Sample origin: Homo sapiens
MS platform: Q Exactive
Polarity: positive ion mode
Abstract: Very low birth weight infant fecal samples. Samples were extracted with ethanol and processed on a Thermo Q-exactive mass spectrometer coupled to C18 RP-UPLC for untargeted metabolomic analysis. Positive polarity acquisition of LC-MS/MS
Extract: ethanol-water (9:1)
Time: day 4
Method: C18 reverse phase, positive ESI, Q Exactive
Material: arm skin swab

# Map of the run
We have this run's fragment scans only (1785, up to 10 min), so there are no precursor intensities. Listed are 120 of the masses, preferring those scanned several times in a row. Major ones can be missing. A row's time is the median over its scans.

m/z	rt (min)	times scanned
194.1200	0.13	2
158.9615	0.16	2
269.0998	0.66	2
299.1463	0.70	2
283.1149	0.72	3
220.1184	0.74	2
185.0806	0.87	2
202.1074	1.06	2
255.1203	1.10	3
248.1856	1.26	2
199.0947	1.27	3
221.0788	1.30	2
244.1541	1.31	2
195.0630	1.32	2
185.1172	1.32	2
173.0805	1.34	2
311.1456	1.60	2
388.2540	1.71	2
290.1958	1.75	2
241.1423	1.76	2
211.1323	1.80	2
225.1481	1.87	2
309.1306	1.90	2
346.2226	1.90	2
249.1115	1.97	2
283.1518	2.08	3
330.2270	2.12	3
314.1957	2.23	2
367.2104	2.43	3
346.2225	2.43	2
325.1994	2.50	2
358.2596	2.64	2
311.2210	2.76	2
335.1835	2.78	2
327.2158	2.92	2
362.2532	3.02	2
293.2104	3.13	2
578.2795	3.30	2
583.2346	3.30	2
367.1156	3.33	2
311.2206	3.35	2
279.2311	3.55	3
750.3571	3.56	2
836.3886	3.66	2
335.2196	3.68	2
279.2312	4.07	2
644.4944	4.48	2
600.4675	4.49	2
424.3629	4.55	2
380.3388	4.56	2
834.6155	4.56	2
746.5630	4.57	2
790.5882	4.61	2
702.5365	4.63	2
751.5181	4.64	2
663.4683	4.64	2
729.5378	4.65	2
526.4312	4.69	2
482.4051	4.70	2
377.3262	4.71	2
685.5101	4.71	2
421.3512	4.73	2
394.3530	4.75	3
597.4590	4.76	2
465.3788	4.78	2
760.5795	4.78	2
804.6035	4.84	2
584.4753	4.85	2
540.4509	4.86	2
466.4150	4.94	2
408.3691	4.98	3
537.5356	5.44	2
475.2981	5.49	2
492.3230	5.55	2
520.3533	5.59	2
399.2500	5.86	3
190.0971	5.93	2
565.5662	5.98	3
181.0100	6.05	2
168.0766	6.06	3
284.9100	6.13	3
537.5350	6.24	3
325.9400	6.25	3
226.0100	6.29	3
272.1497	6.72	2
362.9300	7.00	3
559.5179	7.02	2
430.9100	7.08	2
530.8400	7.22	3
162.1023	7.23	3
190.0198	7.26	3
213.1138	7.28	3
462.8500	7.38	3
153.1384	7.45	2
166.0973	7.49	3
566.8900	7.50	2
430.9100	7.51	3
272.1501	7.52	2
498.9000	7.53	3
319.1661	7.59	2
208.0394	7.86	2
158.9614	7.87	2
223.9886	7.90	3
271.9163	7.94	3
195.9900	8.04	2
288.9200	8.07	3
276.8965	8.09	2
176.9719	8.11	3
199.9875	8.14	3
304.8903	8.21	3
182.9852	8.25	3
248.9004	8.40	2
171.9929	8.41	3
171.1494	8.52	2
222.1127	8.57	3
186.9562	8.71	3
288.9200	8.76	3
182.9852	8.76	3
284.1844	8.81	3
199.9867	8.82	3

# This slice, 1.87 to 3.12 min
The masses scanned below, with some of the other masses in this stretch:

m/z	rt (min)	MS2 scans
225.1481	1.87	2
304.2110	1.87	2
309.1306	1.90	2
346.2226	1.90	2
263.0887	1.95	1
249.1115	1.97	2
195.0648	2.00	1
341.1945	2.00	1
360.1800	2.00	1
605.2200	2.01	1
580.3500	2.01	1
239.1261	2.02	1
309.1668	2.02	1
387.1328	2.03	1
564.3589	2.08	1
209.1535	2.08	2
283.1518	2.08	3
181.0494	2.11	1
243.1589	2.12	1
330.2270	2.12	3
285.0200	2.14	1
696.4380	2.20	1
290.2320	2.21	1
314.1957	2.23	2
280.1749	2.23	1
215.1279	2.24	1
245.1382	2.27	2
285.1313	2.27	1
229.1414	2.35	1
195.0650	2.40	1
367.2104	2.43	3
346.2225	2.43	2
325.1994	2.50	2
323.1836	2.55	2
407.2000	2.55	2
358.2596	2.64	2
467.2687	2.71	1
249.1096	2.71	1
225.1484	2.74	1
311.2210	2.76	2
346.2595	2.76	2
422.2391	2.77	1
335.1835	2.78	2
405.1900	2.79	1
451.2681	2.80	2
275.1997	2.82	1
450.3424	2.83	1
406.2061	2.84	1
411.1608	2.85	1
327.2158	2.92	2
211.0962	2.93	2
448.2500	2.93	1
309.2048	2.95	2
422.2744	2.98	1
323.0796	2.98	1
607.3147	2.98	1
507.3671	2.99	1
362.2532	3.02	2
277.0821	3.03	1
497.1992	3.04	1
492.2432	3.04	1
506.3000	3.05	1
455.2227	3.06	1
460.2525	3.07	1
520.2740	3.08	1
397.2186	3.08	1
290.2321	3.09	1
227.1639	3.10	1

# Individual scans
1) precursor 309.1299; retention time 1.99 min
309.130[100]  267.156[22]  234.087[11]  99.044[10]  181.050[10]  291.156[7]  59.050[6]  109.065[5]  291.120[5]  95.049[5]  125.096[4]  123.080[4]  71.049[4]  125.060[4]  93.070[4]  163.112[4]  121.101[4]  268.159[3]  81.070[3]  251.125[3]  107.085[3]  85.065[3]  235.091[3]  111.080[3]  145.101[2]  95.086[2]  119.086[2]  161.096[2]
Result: Likely formula C14H22O6 ([M+Na]+, ion C14H22NaO6+). Estimated probability 0.77.
Peak assignments:
- 59.050 = C3H7O+
- 71.049 = C4H7O+
- 81.070 = C6H9+
- 85.065 = C5H9O+
- 93.070 = C7H9+
- 95.049 = C6H7O+
- 95.086 = C7H11+
- 99.044 = C5H7O2+
- 107.085 = C8H11+
- 109.065 = C7H9O+
- 111.080 = C7H11O+
- 119.086 = C9H11+
- 121.101 = C9H13+
- 123.080 = C8H11O+
- 125.060 = C7H9O2+
- 125.096 = C8H13O+
- 145.101 = C11H13+
- 161.096 = C11H13O+
- 163.112 = C11H15O+
- 181.050 = C9H9O4+
- 234.087 = C11H15NaO4+•
- 251.125 = C12H20NaO4+
- 291.120 = C14H20NaO5+
- 309.130 = C14H22NaO6+ (precursor)

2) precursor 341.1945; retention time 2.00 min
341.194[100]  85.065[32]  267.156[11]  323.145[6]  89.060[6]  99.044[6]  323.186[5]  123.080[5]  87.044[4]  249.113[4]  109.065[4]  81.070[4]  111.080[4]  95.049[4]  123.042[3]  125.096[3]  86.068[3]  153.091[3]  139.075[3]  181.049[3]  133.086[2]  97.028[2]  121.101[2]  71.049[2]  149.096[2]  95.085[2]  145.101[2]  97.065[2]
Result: Best ion formula, uncertain: C18H29O6+. A better scan would help confirm this. Estimated probability 0.85.
Peak assignments:
- 71.049 = C4H7O+
- 81.070 = C6H9+
- 85.065 = C5H9O+
- 87.044 = C4H7O2+
- 89.060 = C4H9O2+
- 95.049 = C6H7O+
- 95.085 = C7H11+
- 97.028 = C5H5O2+
- 97.065 = C6H9O+
- 99.044 = C5H7O2+
- 109.065 = C7H9O+
- 111.080 = C7H11O+
- 121.101 = C9H13+
- 123.080 = C8H11O+
- 125.096 = C8H13O+
- 133.086 = C6H13O3+
- 139.075 = C8H11O2+
- 145.101 = C11H13+
- 149.096 = C10H13O+
- 153.091 = C9H13O2+
- 181.049 = C9H9O4+
- 323.186 = C18H27O5+
- 341.194 = C18H29O6+ (precursor)

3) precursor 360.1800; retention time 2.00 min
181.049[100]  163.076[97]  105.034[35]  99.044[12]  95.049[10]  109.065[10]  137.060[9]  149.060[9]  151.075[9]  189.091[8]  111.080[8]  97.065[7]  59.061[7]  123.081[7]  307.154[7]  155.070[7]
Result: Likely formula C20H22O5 ([M+NH4]+, ion C20H26NO5+). Estimated probability 0.84. Likely class: Benzene and substituted derivatives.
Structure candidates for C20H22O5 [M+NH4]+, most likely first:
- 0.06 Di(propylene glycol) dibenzoate, CC(COCC(C)OC(=O)c1ccccc1)OC(=O)c1ccccc1
- 0.03 2-(2-benzoyloxypropoxy)propyl benzoate, CC(COC(=O)c1ccccc1)OCC(C)OC(=O)c1ccccc1
- 0.03 3-(3-benzoyloxypropoxy)propyl benzoate, O=C(OCCCOCCCOC(=O)c1ccccc1)c1ccccc1
- 0.88 none of these
Peak assignments:
- 95.049 = C6H7O+
- 97.065 = C6H9O+
- 99.044 = C5H7O2+
- 105.034 = C7H5O+
- 109.065 = C7H9O+
- 111.080 = C7H11O+
- 123.081 = C8H11O+
- 137.060 = C8H9O2+
- 149.060 = C9H9O2+
- 151.075 = C9H11O2+
- 155.070 = C8H11O3+
- 163.076 = C10H11O2+
- 181.049 = C9H9O4+
- 189.091 = C12H13O2+
- 307.154 = C17H23O5+

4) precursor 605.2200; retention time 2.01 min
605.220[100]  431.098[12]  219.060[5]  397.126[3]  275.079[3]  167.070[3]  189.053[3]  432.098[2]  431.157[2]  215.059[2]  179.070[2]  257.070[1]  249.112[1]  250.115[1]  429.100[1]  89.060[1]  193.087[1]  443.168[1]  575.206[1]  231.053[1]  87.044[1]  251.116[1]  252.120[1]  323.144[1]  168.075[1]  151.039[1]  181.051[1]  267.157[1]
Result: Ion formula C28H38NaO13+; adduct and structure open.

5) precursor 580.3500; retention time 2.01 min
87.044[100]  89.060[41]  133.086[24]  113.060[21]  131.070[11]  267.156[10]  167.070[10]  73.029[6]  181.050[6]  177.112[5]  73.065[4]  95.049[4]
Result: Best ion formula, uncertain: C24H54NO14+. Estimated probability 0.66. Likely class: Organooxygen compounds.
Structure candidates for C24H50O14 [M+NH4]+, most likely first:
- 0.20 OCCOCCOCCOCCOCCOCCOCCOCCOCCOCCOCCOCCOO
- 0.04 OCCOCCOCCOCCOCCOCCOOCCOCCOCCOCCOCCOCCO
- 0.76 none of these
Peak assignments:
- 73.029 = C3H5O2+
- 73.065 = C4H9O+
- 87.044 = C4H7O2+
- 89.060 = C4H9O2+
- 95.049 = C6H7O+
- 113.060 = C6H9O2+
- 131.070 = C6H11O3+
- 133.086 = C6H13O3+
- 167.070 = C9H11O3+
- 177.112 = C8H17O4+
- 181.050 = C9H9O4+

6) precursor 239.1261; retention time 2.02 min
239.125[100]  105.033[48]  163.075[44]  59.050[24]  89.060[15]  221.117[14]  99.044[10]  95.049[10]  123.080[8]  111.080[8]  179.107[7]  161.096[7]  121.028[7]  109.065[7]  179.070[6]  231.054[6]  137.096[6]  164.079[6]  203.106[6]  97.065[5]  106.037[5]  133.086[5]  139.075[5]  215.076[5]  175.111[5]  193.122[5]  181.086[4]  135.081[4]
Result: Mass differences fit 2 H2O to 203.106. Formula candidates: C13H19O4+ 0.82. Top candidate: [M+H]+ of C13H18O4. Assuming C13H19O4+: fragments: 221.117 C13H17O3+, 203.106 C13H15O2+, 193.122 C12H17O2+, 181.086 C10H13O3+, 179.107 C11H15O2+, 179.070 C10H11O3+, 175.111 C12H15O+, 163.075 C10H11O2+, 161.096 C11H13O+, 139.075 C8H11O2+, 137.096 C9H13O+, 135.081 C9H11O+, 133.086 C6H13O3+, 123.080 C8H11O+, 121.028 C7H5O2+, 111.080 C7H11O+, 109.065 C7H9O+, 105.033 C7H5O+, 99.044 C5H7O2+, 97.065 C6H9O+, 95.049 C6H7O+, 89.060 C4H9O2+, 59.050 C3H7O+. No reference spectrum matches.

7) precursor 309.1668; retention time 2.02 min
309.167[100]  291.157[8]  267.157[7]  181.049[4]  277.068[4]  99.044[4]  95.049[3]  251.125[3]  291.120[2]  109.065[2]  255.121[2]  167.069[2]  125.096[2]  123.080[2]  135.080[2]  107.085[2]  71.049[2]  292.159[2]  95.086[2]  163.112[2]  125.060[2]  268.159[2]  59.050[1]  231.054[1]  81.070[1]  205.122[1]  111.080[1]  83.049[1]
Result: Likely formula C15H26O5 ([M+Na]+, ion C15H26NaO5+). A better scan would help confirm this. Estimated probability 0.85.
Peak assignments:
- 59.050 = C3H7O+
- 71.049 = C4H7O+
- 81.070 = C6H9+
- 83.049 = C5H7O+
- 95.049 = C6H7O+
- 95.086 = C7H11+
- 99.044 = C5H7O2+
- 107.085 = C8H11+
- 109.065 = C7H9O+
- 111.080 = C7H11O+
- 123.080 = C8H11O+
- 125.060 = C7H9O2+
- 125.096 = C8H13O+
- 135.080 = C9H11O+
- 163.112 = C11H15O+
- 167.069 = C7H12NaO3+
- 205.122 = C13H17O2+
- 251.125 = C12H20NaO4+
- 255.121 = C11H20NaO5+
- 267.157 = C13H24NaO4+
- 291.157 = C15H24NaO4+
- 309.167 = C15H26NaO5+ (precursor)

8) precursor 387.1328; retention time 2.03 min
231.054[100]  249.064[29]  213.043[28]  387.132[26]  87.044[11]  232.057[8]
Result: Small ions: 87.044 C4H7O2+. Formula candidates: C15H23N4O6S+ 0.12. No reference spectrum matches.

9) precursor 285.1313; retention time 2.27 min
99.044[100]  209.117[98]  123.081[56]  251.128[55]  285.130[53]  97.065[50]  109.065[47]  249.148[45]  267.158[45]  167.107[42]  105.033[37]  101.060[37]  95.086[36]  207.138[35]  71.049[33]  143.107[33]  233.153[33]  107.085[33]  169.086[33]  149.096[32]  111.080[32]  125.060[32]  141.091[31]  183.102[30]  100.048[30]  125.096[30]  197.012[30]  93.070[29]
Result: Formula candidates: C14H21O6+ 0.77. Top candidate: [M+H]+ of C14H20O6. Assuming C14H21O6+: peaks explained: 209.117 C12H17O3+, 207.138 C13H19O2+, 183.102 C10H15O3+, 169.086 C9H13O3+, 167.107 C10H15O2+, 149.096 C10H13O+, 143.107 C8H15O2+, 141.091 C8H13O2+, 125.096 C8H13O+, 125.060 C7H9O2+, 123.081 C8H11O+, 111.080 C7H11O+, 109.065 C7H9O+, 107.085 C8H11+, 105.033 C7H5O+, 101.060 C5H9O2+, 99.044 C5H7O2+, 97.065 C6H9O+, 95.086 C7H11+, 93.070 C7H9+, 71.049 C4H7O+. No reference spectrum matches.

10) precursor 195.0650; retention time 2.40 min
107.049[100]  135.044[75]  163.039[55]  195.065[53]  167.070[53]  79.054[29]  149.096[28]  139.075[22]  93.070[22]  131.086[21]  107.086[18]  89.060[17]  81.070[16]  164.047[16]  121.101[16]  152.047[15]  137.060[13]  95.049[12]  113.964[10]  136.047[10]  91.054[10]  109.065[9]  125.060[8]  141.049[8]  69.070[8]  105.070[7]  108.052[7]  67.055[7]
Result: Ion formula C10H11O4+; adduct and structure open. Estimated probability 1.00.
Peak assignments:
- 67.055 = C5H7+
- 79.054 = C6H7+
- 81.070 = C6H9+
- 91.054 = C7H7+
- 93.070 = C7H9+
- 95.049 = C6H7O+
- 105.070 = C8H9+
- 107.049 = C7H7O+
- 107.086 = C8H11+
- 109.065 = C7H9O+
- 125.060 = C7H9O2+
- 135.044 = C8H7O2+
- 137.060 = C8H9O2+
- 139.075 = C8H11O2+
- 152.047 = C8H8O3+•
- 163.039 = C9H7O3+
- 164.047 = C9H8O3+•
- 167.070 = C9H11O3+
- 195.065 = C10H11O4+ (precursor)

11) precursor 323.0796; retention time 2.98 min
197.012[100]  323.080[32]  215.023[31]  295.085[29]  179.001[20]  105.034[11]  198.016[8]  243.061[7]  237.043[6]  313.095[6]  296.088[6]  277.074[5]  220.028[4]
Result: Reads as metal adduct ion. Estimated probability 0.71.

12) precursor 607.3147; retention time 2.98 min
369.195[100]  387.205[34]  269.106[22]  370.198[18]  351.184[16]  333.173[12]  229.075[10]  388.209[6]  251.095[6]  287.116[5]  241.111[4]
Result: Formula candidates: C29H53O9P2+ 0.21. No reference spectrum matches.

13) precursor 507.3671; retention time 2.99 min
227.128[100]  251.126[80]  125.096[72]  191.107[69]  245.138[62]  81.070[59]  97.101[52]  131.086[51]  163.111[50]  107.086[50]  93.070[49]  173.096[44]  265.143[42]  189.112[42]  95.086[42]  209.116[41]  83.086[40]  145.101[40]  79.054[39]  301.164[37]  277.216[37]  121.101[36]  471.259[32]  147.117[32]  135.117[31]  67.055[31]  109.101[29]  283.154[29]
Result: Likely formula C30H50O6 ([M+H]+, ion C30H51O6+). Estimated probability 0.76.
Peak assignments:
- 67.055 = C5H7+
- 79.054 = C6H7+
- 81.070 = C6H9+
- 83.086 = C6H11+
- 93.070 = C7H9+
- 95.086 = C7H11+
- 97.101 = C7H13+
- 107.086 = C8H11+
- 109.101 = C8H13+
- 121.101 = C9H13+
- 125.096 = C8H13O+
- 131.086 = C10H11+
- 135.117 = C10H15+
- 145.101 = C11H13+
- 147.117 = C11H15+
- 163.111 = C11H15O+
- 173.096 = C12H13O+
- 189.112 = C9H17O4+
- 191.107 = C12H15O2+
- 209.116 = C12H17O3+
- 227.128 = C12H19O4+
- 245.138 = C12H21O5+
- 251.126 = C14H19O4+
- 265.143 = C15H21O4+
- 277.216 = C18H29O2+
- 283.154 = C15H23O5+
- 301.164 = C15H25O6+

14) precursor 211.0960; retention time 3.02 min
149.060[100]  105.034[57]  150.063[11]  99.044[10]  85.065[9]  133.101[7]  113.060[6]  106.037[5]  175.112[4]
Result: [M+H]+ of C11H14O4; a weak lead is 2-(2-Hydroxyethoxy)ethyl benzoate, O=C(OCCOCCO)c1ccccc1 or something close to it. Estimated probability 0.52. Likely class: Benzene and substituted derivatives.
Structure candidates for C11H14O4 [M+H]+, most likely first:
- 0.43 2-(2-Hydroxyethoxy)ethyl benzoate, O=C(OCCOCCO)c1ccccc1
- 0.57 none of these
Peak assignments:
- 85.065 = C5H9O+
- 99.044 = C5H7O2+
- 105.034 = C7H5O+
- 113.060 = C6H9O2+
- 133.101 = C10H13+
- 149.060 = C9H9O2+

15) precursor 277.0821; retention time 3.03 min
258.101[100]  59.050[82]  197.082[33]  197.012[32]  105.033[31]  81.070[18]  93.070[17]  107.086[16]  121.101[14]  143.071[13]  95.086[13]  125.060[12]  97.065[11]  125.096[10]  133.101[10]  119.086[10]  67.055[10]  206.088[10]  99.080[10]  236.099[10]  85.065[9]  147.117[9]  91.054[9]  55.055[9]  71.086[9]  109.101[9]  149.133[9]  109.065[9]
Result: Small ions: 133.101 C10H13+, 121.101 C9H13+, 119.086 C9H11+, 109.101 C8H13+, 107.086 C8H11+, 95.086 C7H11+, 93.070 C7H9+, 91.054 C7H7+, 85.065 C5H9O+, 81.070 C6H9+, 71.086 C5H11+, 67.055 C5H7+, 59.050 C3H7O+, 55.055 C4H7+. No formula scored well. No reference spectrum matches.

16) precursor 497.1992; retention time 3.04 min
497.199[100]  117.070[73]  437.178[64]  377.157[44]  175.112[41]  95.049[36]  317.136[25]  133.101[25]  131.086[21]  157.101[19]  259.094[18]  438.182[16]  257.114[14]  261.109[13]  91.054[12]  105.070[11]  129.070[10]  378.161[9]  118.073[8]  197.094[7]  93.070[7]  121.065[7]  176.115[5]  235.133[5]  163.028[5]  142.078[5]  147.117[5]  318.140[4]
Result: Likely formula C22H34O11 ([M+Na]+, ion C22H34NaO11+). Estimated probability 0.80.
Peak assignments:
- 91.054 = C7H7+
- 93.070 = C7H9+
- 95.049 = C6H7O+
- 105.070 = C8H9+
- 117.070 = C9H9+
- 121.065 = C8H9O+
- 129.070 = C10H9+
- 131.086 = C10H11+
- 133.101 = C10H13+
- 147.117 = C11H15+
- 157.101 = C12H13+
- 175.112 = C12H15O+
- 197.094 = C12H14NaO+
- 235.133 = C14H19O3+
- 257.114 = C14H18NaO3+
- 259.094 = C13H16NaO4+
- 261.109 = C13H18NaO4+
- 317.136 = C16H22NaO5+
- 437.178 = C20H30NaO9+
- 497.199 = C22H34NaO11+ (precursor)

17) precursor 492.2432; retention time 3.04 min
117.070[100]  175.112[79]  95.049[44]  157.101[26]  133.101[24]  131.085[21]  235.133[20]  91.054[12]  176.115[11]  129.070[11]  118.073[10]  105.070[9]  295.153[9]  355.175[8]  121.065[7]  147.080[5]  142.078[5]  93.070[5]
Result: Elutes with scan 16, and together they fit one molecule, C22H34O11, as [M+Na]+ there and [M+NH4]+ here. So this ion is probably C22H38NO11+.
Peak assignments:
- 91.054 = C7H7+
- 93.070 = C7H9+
- 95.049 = C6H7O+
- 105.070 = C8H9+
- 117.070 = C9H9+
- 121.065 = C8H9O+
- 129.070 = C10H9+
- 131.085 = C10H11+
- 133.101 = C10H13+
- 147.080 = C10H11O+
- 157.101 = C12H13+
- 175.112 = C12H15O+
- 235.133 = C14H19O3+
- 295.153 = C16H23O5+
- 355.175 = C18H27O7+

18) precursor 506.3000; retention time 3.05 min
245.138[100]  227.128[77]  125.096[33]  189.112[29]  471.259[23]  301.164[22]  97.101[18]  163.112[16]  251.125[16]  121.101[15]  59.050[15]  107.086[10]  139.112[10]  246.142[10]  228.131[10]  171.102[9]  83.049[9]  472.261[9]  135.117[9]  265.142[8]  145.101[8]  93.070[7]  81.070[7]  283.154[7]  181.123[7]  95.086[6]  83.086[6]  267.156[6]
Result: Best ion formula, uncertain: C24H44NO10+. Estimated probability 0.81.
Peak assignments:
- 59.050 = C3H7O+
- 81.070 = C6H9+
- 83.049 = C5H7O+
- 83.086 = C6H11+
- 93.070 = C7H9+
- 95.086 = C7H11+
- 97.101 = C7H13+
- 107.086 = C8H11+
- 121.101 = C9H13+
- 125.096 = C8H13O+
- 135.117 = C10H15+
- 139.112 = C9H15O+
- 145.101 = C11H13+
- 163.112 = C11H15O+
- 171.102 = C9H15O3+
- 181.123 = C11H17O2+
- 189.112 = C9H17O4+
- 227.128 = C12H19O4+
- 245.138 = C12H21O5+
- 265.142 = C15H21O4+
- 283.154 = C15H23O5+
- 301.164 = C15H25O6+
- 471.259 = C24H39O9+

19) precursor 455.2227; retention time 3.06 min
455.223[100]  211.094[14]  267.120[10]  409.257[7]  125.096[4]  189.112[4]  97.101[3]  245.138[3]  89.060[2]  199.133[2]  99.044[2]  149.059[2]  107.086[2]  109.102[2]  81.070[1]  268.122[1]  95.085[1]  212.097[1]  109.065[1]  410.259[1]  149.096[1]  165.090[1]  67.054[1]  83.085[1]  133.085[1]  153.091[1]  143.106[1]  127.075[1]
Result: Best ion formula, uncertain: C21H36NaO9+.
Peak assignments:
- 67.054 = C5H7+
- 81.070 = C6H9+
- 83.085 = C6H11+
- 89.060 = C4H9O2+
- 95.085 = C7H11+
- 97.101 = C7H13+
- 99.044 = C5H7O2+
- 107.086 = C8H11+
- 109.065 = C7H9O+
- 109.102 = C8H13+
- 125.096 = C8H13O+
- 127.075 = C7H11O2+
- 133.085 = C6H13O3+
- 143.106 = C8H15O2+
- 149.059 = C9H9O2+
- 149.096 = C10H13O+
- 153.091 = C9H13O2+
- 165.090 = C10H13O2+
- 189.112 = C9H17O4+
- 199.133 = C11H19O3+
- 211.094 = C9H16NaO4+
- 245.138 = C12H21O5+
- 267.120 = C12H20NaO5+
- 455.223 = C21H36NaO9+ (precursor)

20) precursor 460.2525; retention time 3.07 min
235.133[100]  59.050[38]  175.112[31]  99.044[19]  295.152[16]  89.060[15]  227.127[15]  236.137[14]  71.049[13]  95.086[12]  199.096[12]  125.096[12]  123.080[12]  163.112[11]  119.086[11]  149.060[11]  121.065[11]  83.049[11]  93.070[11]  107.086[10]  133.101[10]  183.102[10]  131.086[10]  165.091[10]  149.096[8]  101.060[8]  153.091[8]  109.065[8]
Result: Best ion formula, uncertain: C22H38NO9+. Estimated probability 0.78.
Peak assignments:
- 59.050 = C3H7O+
- 71.049 = C4H7O+
- 83.049 = C5H7O+
- 89.060 = C4H9O2+
- 93.070 = C7H9+
- 95.086 = C7H11+
- 99.044 = C5H7O2+
- 101.060 = C5H9O2+
- 107.086 = C8H11+
- 109.065 = C7H9O+
- 119.086 = C9H11+
- 121.065 = C8H9O+
- 123.080 = C8H11O+
- 125.096 = C8H13O+
- 131.086 = C10H11+
- 133.101 = C10H13+
- 149.060 = C9H9O2+
- 149.096 = C10H13O+
- 153.091 = C9H13O2+
- 163.112 = C11H15O+
- 165.091 = C10H13O2+
- 175.112 = C12H15O+
- 183.102 = C10H15O3+
- 199.096 = C10H15O4+
- 227.127 = C12H19O4+
- 235.133 = C14H19O3+
- 295.152 = C16H23O5+

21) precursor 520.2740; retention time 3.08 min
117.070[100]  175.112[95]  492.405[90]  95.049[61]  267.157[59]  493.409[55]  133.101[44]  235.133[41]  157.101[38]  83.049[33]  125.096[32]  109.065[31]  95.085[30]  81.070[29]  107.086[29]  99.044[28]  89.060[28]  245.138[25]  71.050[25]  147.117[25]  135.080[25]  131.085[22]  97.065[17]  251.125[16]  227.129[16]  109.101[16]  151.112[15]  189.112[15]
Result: Small ions: 157.101 C12H13+, 151.112 C10H15O+, 147.117 C11H15+, 133.101 C10H13+, 131.085 C10H11+, 117.070 C9H9+, 109.101 C8H13+, 107.086 C8H11+, 99.044 C5H7O2+, 95.085 C7H11+, 89.060 C4H9O2+, 83.049 C5H7O+, 81.070 C6H9+, 71.050 C4H7O+. Commonly read as 89.060 (polyethylene glycol unit), though other structures fit. No formula scored well. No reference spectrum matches.

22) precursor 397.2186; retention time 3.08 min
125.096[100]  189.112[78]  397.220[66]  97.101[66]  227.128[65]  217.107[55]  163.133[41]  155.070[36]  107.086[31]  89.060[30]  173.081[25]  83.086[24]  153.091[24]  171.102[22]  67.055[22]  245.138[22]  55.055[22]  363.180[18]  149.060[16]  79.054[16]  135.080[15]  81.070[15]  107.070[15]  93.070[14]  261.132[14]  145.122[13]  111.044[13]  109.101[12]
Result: Small ions: 163.133 C8H19O3+, 109.101 C8H13+, 107.086 C8H11+, 107.070 C4H11O3+, 97.101 C7H13+, 93.070 C7H9+, 89.060 C4H9O2+, 83.086 C6H11+, 81.070 C6H9+, 79.054 C6H7+, 67.055 C5H7+, 55.055 C4H7+. Commonly read as 89.060 (polyethylene glycol unit), though other structures fit. Formula candidates: C19H34NaO7+ 0.11. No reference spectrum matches.

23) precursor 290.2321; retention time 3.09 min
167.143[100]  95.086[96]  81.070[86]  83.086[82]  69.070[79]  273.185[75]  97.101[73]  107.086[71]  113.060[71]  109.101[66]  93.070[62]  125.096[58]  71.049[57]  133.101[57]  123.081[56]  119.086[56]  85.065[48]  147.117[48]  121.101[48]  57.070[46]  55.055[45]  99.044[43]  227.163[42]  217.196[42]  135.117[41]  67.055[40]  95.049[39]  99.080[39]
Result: Best ion formula, uncertain: C15H32NO4+. This ion alone may not settle the call. Estimated probability 0.67.
Peak assignments:
- 55.055 = C4H7+
- 57.070 = C4H9+
- 67.055 = C5H7+
- 69.070 = C5H9+
- 71.049 = C4H7O+
- 81.070 = C6H9+
- 83.086 = C6H11+
- 85.065 = C5H9O+
- 93.070 = C7H9+
- 95.049 = C6H7O+
- 95.086 = C7H11+
- 97.101 = C7H13+
- 99.044 = C5H7O2+
- 99.080 = C6H11O+
- 107.086 = C8H11+
- 109.101 = C8H13+
- 113.060 = C6H9O2+
- 119.086 = C9H11+
- 121.101 = C9H13+
- 123.081 = C8H11O+
- 125.096 = C8H13O+
- 133.101 = C10H13+
- 135.117 = C10H15+
- 147.117 = C11H15+

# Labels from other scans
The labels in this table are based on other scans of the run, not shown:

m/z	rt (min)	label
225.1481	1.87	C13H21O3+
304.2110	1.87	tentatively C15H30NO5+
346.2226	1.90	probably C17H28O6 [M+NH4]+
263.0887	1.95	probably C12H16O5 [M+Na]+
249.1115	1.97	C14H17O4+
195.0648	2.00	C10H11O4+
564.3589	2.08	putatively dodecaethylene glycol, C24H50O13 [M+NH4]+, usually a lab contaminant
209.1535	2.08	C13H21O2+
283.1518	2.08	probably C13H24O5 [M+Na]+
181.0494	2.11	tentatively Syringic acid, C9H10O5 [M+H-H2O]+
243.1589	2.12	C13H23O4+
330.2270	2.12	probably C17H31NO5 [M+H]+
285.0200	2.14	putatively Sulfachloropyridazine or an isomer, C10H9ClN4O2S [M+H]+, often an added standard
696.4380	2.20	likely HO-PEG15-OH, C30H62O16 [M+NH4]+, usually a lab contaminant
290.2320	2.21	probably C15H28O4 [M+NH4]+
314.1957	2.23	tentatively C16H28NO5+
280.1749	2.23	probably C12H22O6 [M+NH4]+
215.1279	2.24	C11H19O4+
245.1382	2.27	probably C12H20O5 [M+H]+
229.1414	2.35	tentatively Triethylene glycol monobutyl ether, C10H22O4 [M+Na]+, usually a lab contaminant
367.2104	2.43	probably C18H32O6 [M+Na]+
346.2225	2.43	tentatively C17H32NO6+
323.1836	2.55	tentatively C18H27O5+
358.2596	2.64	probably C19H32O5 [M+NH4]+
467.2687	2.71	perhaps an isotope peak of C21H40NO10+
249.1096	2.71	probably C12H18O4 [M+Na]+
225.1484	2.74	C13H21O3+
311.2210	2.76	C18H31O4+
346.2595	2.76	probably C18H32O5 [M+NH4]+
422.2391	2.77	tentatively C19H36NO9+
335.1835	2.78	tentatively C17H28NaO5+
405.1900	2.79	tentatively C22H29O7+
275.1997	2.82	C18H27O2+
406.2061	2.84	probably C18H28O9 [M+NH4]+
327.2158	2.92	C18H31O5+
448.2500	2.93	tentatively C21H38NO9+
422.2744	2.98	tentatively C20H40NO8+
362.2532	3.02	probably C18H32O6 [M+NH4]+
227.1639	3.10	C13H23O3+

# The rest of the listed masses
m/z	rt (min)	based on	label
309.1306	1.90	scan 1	probably C14H22O6 [M+Na]+
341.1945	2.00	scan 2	tentatively C18H29O6+
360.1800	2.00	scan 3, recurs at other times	probably C20H22O5 [M+NH4]+ (perhaps background, or a peak's tail)
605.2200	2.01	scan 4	probably C28H38NaO13+
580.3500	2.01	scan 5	tentatively C24H54NO14+, in a PEG-type series, so probably a contaminant
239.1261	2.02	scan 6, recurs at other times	unknown (perhaps background, or a peak's tail)
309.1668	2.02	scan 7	probably C15H26O5 [M+Na]+
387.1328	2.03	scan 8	unknown
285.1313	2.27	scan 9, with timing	probably [M+Na]+ of the molecule that gives 280.1749 (C12H22O6)
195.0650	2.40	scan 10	C10H11O4+
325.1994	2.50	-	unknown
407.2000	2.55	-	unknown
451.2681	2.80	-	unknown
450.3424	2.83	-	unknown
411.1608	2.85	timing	probably [M+Na]+ of the molecule that gives 406.2061 (C18H28O9)
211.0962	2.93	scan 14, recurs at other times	tentatively 2-(2-Hydroxyethoxy)ethyl benzoate or an isomer, C11H14O4 [M+H]+, usually a lab contaminant (perhaps background, or a peak's tail)
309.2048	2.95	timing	probably [M+H-2H2O]+ of the molecule that gives 362.2532 (C18H32O6)
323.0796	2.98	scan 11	probably a metal adduct ion
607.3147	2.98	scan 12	unknown
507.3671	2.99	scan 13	probably C30H50O6 [M+H]+
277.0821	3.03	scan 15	unknown
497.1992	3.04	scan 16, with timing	probably [M+Na]+ of the molecule that gives 492.2432 (C22H34O11)
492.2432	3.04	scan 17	probably C22H34O11 [M+NH4]+
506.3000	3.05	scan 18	tentatively C24H44NO10+
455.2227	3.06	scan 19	tentatively C21H36NaO9+
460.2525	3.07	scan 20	tentatively C22H38NO9+
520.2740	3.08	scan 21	unknown
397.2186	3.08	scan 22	unknown
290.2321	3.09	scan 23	tentatively C15H32NO4+

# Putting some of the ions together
- At 2.23 min, 2 masses probably come from one molecule, C12H22O6: 280.1749 [M+NH4]+ and 285.1313 [M+Na]+.
- At 2.84 min, 2 masses probably come from one molecule, C18H28O9: 406.2061 [M+NH4]+ and 411.1608 [M+Na]+.
- At 3.02 min, 2 masses probably come from one molecule, C18H32O6: 362.2532 [M+NH4]+ and 309.2048 [M+H-2H2O]+.
- At 3.04 min, 2 masses probably come from one molecule, C22H34O11: 492.2432 [M+NH4]+ and 497.1992 [M+Na]+.